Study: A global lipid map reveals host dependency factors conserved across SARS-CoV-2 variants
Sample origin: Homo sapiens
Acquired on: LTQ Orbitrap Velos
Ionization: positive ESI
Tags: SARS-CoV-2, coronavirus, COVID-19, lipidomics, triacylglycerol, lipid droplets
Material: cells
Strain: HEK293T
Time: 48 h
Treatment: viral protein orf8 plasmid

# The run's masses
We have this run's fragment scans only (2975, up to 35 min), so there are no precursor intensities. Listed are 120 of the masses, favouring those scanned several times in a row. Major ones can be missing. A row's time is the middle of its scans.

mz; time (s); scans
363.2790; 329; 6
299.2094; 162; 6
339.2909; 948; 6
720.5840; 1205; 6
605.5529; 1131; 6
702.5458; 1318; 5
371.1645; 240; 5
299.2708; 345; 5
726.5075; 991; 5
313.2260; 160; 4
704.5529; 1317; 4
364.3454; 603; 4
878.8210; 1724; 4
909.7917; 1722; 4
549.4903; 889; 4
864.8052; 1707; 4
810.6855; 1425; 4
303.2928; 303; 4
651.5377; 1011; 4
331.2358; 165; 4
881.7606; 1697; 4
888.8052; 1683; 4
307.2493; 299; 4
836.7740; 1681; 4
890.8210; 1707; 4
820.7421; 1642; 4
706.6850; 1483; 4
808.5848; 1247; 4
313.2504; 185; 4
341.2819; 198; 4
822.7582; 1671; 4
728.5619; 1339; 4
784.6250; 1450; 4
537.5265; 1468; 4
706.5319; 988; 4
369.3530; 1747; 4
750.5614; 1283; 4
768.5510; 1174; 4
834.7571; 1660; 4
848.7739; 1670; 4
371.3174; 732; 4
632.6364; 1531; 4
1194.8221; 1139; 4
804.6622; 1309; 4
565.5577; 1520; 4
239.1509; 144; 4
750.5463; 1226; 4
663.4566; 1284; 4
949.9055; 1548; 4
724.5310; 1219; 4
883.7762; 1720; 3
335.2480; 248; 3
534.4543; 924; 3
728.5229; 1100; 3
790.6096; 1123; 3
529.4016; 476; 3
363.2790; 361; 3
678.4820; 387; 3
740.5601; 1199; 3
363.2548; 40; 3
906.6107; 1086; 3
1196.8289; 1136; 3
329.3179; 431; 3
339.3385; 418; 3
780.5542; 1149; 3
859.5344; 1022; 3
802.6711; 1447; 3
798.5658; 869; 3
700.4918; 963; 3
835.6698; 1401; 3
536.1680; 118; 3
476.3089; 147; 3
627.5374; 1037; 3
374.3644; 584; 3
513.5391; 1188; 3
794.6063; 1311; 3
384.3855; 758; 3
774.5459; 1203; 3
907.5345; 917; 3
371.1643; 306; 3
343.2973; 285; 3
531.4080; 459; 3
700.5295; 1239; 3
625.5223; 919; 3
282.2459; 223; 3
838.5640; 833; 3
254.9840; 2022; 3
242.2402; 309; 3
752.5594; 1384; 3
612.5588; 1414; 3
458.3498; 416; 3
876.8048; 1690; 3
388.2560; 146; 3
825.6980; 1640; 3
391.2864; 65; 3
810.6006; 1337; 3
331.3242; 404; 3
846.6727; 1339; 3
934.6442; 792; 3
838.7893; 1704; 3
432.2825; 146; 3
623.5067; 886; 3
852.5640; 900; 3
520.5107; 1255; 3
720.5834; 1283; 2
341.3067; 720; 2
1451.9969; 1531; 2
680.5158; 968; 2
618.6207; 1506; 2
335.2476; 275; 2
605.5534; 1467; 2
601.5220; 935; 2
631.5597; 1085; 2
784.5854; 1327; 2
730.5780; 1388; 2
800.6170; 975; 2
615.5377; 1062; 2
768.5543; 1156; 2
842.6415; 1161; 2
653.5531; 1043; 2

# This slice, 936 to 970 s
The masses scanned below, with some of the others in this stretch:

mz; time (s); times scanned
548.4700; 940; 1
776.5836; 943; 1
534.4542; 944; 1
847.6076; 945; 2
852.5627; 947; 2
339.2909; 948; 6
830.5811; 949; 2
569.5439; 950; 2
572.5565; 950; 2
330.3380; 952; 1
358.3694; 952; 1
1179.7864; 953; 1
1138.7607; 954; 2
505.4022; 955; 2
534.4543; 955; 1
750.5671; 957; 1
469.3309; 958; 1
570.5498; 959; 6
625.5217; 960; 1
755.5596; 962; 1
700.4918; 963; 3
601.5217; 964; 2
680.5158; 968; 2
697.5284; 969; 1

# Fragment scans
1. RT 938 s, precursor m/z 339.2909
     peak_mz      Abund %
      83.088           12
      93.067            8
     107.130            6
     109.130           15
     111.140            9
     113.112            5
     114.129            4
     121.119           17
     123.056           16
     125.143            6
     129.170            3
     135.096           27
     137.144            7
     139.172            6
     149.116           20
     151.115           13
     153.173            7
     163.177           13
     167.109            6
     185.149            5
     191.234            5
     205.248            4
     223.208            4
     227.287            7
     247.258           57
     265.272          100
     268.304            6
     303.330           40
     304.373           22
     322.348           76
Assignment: Ion formula probably C21H39O3+. This scan alone may not settle the call. Some main peaks are unassigned, so the spectrum may be mixed.

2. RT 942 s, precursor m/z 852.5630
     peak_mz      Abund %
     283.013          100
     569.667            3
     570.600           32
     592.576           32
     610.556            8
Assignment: Ion formula probably C43H83NO13P+. This scan alone may not settle the call.

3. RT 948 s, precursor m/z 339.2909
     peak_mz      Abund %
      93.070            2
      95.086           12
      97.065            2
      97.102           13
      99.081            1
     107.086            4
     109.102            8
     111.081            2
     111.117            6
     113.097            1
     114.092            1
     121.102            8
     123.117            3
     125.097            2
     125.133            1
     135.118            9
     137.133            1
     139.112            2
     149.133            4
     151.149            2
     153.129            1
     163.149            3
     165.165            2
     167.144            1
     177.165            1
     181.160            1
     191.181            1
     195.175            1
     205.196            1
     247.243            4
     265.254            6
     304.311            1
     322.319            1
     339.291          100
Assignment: Ion C21H39O3+, likely [M+H-H2O]+ of C21H40O4; structure open.
Peak formulas, by exact mass: 339.291 precursor; 265.254 C18H33O+ (loss of C3H6O2); 247.243 C18H31+ (loss of C3H8O3); 205.196 C15H25+; 195.175 C13H23O+; 191.181 C14H23+; 181.160 C12H21O+; 177.165 C13H21+; 167.144 C11H19O+; 165.165 C12H21+; 163.149 C12H19+; 153.129 C10H17O+; 151.149 C11H19+; 149.133 C11H17+; 139.112 C9H15O+; 137.133 C10H17+; 135.118 C10H15+; 125.133 C9H17+; 125.097 C8H13O+; 123.117 C9H15+; 121.102 C9H13+; 113.097 C7H13O+; 111.117 C8H15+; 111.081 C7H11O+; 109.102 C8H13+; 107.086 C8H11+; 99.081 C6H11O+; 97.102 C7H13+; 97.065 C6H9O+; 95.086 C7H11+; 93.070 C7H9+

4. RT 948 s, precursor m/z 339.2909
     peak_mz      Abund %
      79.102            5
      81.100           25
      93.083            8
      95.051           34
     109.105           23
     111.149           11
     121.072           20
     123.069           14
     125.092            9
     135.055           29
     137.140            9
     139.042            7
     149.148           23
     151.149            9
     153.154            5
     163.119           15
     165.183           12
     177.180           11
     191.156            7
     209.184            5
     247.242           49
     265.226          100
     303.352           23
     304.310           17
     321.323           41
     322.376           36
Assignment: Ion formula probably C21H39O3+. Some main peaks are unassigned, so the spectrum may be mixed.

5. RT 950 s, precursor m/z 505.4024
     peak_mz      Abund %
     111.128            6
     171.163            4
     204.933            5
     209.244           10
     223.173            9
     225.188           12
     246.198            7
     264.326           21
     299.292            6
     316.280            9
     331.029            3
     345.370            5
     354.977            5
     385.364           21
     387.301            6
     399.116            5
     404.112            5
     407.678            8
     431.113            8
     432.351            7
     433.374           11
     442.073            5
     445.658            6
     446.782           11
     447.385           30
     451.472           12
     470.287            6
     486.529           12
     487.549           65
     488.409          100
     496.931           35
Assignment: Ion formula probably C30H53N2O4+. This scan alone may not settle the call. Some main peaks are unassigned, so the spectrum may be mixed.

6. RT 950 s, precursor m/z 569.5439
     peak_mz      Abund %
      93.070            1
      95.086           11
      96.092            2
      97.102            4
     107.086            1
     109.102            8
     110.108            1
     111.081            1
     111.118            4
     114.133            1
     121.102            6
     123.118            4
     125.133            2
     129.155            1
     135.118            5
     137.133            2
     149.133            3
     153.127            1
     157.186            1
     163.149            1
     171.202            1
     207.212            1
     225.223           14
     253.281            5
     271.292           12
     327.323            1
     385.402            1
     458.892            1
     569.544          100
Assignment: Small ions: 163.149 C12H19+, 149.133 C11H17+, 137.133 C10H17+, 135.118 C10H15+, 125.133 C9H17+, 123.118 C9H15+, 121.102 C9H13+, 111.118 C8H15+, 111.081 C7H11O+, 109.102 C8H13+, 107.086 C8H11+, 97.102 C7H13+, 95.086 C7H11+, 93.070 C7H9+.

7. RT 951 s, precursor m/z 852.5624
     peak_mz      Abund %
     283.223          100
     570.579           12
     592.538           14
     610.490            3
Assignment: Ion formula probably C43H83NO13P+. This scan alone may not settle the call. Some main peaks are unassigned, so the spectrum may be mixed.

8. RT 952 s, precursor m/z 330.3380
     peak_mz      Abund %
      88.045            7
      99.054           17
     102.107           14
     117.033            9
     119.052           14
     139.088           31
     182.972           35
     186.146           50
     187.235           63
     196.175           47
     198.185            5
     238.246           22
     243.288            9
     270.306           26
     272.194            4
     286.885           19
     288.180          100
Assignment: Ion formula probably C20H44NO2+. Some main peaks are unassigned, so the spectrum may be mixed.

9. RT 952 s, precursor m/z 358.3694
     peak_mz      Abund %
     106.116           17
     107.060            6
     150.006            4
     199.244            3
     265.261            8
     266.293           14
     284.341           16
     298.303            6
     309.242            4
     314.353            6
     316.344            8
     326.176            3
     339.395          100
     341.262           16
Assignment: Ion formula probably C22H48NO2+. Some main peaks are unassigned, so the spectrum may be mixed.

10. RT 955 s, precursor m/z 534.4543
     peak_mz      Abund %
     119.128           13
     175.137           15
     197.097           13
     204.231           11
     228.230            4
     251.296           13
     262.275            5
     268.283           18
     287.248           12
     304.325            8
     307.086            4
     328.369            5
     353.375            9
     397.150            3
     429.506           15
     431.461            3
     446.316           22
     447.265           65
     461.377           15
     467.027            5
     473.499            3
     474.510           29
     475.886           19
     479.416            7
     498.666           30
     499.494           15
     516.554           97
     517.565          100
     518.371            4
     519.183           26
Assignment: Ion formula probably C33H60NO4+. This scan alone may not settle the call. Some main peaks are unassigned, so the spectrum may be mixed.

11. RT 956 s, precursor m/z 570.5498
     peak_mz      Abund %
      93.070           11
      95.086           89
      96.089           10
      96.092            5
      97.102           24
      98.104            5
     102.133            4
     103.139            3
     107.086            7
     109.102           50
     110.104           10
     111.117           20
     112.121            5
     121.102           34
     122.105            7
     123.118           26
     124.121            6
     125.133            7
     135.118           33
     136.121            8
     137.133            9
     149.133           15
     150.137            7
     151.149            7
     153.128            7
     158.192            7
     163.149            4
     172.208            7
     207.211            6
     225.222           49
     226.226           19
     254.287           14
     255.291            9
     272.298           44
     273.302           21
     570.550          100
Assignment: Small ions: 153.128 C10H17O+, 151.149 C11H19+, 149.133 C11H17+, 137.133 C10H17+, 135.118 C10H15+, 125.133 C9H17+, 123.118 C9H15+, 121.102 C9H13+, 111.117 C8H15+, 109.102 C8H13+, 107.086 C8H11+, 97.102 C7H13+, 95.086 C7H11+, 93.070 C7H9+. Candidate ion formulas, none certain: C35H72NO4+ 0.14.

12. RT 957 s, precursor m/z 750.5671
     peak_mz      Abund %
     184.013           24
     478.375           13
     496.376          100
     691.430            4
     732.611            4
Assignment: Ion formula probably C40H81NO9P+. This scan alone may not settle the call.

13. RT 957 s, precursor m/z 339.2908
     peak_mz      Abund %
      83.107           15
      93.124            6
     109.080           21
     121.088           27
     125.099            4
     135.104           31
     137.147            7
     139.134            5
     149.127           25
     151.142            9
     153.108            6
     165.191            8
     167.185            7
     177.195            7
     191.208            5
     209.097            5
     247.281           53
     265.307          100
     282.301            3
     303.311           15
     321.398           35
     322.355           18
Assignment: Ion formula probably C21H39O3+. This scan alone may not settle the call. Some main peaks are unassigned, so the spectrum may be mixed.

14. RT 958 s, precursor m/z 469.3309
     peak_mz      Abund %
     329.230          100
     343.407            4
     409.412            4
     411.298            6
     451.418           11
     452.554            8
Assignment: Ion formula probably C28H46NaO4+. Another ion of the same compound would help confirm this.

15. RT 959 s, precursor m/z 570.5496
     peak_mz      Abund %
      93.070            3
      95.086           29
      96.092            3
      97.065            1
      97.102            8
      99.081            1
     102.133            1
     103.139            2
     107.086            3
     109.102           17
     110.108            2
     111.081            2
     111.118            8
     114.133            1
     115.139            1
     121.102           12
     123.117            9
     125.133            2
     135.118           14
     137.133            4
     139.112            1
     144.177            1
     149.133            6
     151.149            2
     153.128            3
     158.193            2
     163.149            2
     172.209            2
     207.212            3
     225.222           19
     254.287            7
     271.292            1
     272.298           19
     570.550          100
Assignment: Small ions: 163.149 C12H19+, 153.128 C10H17O+, 151.149 C11H19+, 149.133 C11H17+, 137.133 C10H17+, 135.118 C10H15+, 125.133 C9H17+, 123.117 C9H15+, 121.102 C9H13+, 111.118 C8H15+, 111.081 C7H11O+, 109.102 C8H13+, 107.086 C8H11+, 97.102 C7H13+, 95.086 C7H11+, 93.070 C7H9+.

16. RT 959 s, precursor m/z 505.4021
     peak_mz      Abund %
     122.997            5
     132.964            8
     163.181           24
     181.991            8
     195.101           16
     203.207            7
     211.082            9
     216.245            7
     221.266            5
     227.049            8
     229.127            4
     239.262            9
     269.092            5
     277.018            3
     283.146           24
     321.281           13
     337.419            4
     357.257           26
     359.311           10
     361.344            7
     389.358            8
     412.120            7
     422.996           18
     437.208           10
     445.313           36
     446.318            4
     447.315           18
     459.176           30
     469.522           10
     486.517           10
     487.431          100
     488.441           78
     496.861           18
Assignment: Ion formula probably C30H53N2O4+. This scan alone may not settle the call. Some main peaks are unassigned, so the spectrum may be mixed.

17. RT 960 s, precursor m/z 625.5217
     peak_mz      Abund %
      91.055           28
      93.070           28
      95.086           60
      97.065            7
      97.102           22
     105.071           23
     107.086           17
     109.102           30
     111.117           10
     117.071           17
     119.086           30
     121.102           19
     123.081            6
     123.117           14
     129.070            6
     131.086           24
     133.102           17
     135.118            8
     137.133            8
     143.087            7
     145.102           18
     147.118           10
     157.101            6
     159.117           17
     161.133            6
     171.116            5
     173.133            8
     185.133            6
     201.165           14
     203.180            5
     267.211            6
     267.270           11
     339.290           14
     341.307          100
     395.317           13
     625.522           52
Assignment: Ion formula probably C41H69O4+.
Peak formulas, by exact mass: 625.522 precursor; 395.317 C24H43O4+; 341.307 C21H41O3+; 339.290 C21H39O3+; 267.270 C18H35O+; 267.211 C20H27+; 203.180 C15H23+; 201.165 C15H21+; 185.133 C14H17+; 173.133 C13H17+; 161.133 C12H17+; 159.117 C12H15+; 157.101 C12H13+; 147.118 C11H15+; 145.102 C11H13+; 143.087 C11H11+; 137.133 C10H17+; 135.118 C10H15+; 133.102 C10H13+; 131.086 C10H11+; 129.070 C10H9+; 123.117 C9H15+; 123.081 C8H11O+; 121.102 C9H13+; 119.086 C9H11+; 117.071 C9H9+; 111.117 C8H15+; 109.102 C8H13+; 107.086 C8H11+; 105.071 C8H9+; 97.102 C7H13+; 97.065 C6H9O+; 95.086 C7H11+; 93.070 C7H9+; 91.055 C7H7+

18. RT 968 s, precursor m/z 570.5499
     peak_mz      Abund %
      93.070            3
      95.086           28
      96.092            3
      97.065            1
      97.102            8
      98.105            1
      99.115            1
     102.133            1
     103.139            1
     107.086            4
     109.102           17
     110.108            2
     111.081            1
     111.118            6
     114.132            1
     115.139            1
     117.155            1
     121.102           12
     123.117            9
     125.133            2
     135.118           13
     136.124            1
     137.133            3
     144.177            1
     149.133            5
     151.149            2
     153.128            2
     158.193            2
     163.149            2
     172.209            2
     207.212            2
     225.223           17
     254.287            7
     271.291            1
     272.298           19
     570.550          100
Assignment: Small ions: 163.149 C12H19+, 153.128 C10H17O+, 151.149 C11H19+, 149.133 C11H17+, 137.133 C10H17+, 135.118 C10H15+, 125.133 C9H17+, 123.117 C9H15+, 121.102 C9H13+, 111.118 C8H15+, 109.102 C8H13+, 107.086 C8H11+, 97.102 C7H13+, 95.086 C7H11+, 93.070 C7H9+.

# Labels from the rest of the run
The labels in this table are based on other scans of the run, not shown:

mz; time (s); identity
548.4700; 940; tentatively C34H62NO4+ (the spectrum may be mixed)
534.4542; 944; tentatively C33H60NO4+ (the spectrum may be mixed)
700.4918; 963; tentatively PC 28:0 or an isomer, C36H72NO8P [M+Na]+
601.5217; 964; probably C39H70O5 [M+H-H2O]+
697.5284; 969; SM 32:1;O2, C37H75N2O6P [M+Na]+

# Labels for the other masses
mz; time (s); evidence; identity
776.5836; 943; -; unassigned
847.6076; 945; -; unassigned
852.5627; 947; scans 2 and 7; tentatively C43H83NO13P+
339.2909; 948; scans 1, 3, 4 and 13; probably C21H40O4 [M+H-H2O]+
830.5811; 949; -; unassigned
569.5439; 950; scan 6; unassigned
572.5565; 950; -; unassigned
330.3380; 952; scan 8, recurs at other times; tentatively C20H44NO2+ (the spectrum may be mixed) (perhaps background, or a peak's tail)
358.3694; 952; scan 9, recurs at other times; tentatively C22H48NO2+ (the spectrum may be mixed) (perhaps background, or a peak's tail)
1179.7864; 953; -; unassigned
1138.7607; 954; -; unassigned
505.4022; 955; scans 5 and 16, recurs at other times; tentatively C30H53N2O4+ (the spectrum may be mixed) (perhaps background, or a peak's tail)
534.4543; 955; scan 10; tentatively C33H60NO4+ (the spectrum may be mixed)
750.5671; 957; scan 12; tentatively C40H81NO9P+
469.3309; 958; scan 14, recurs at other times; tentatively C28H46NaO4+ (perhaps background, or a peak's tail)
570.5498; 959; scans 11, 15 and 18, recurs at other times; unassigned (perhaps background, or a peak's tail)
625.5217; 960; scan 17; tentatively C41H69O4+
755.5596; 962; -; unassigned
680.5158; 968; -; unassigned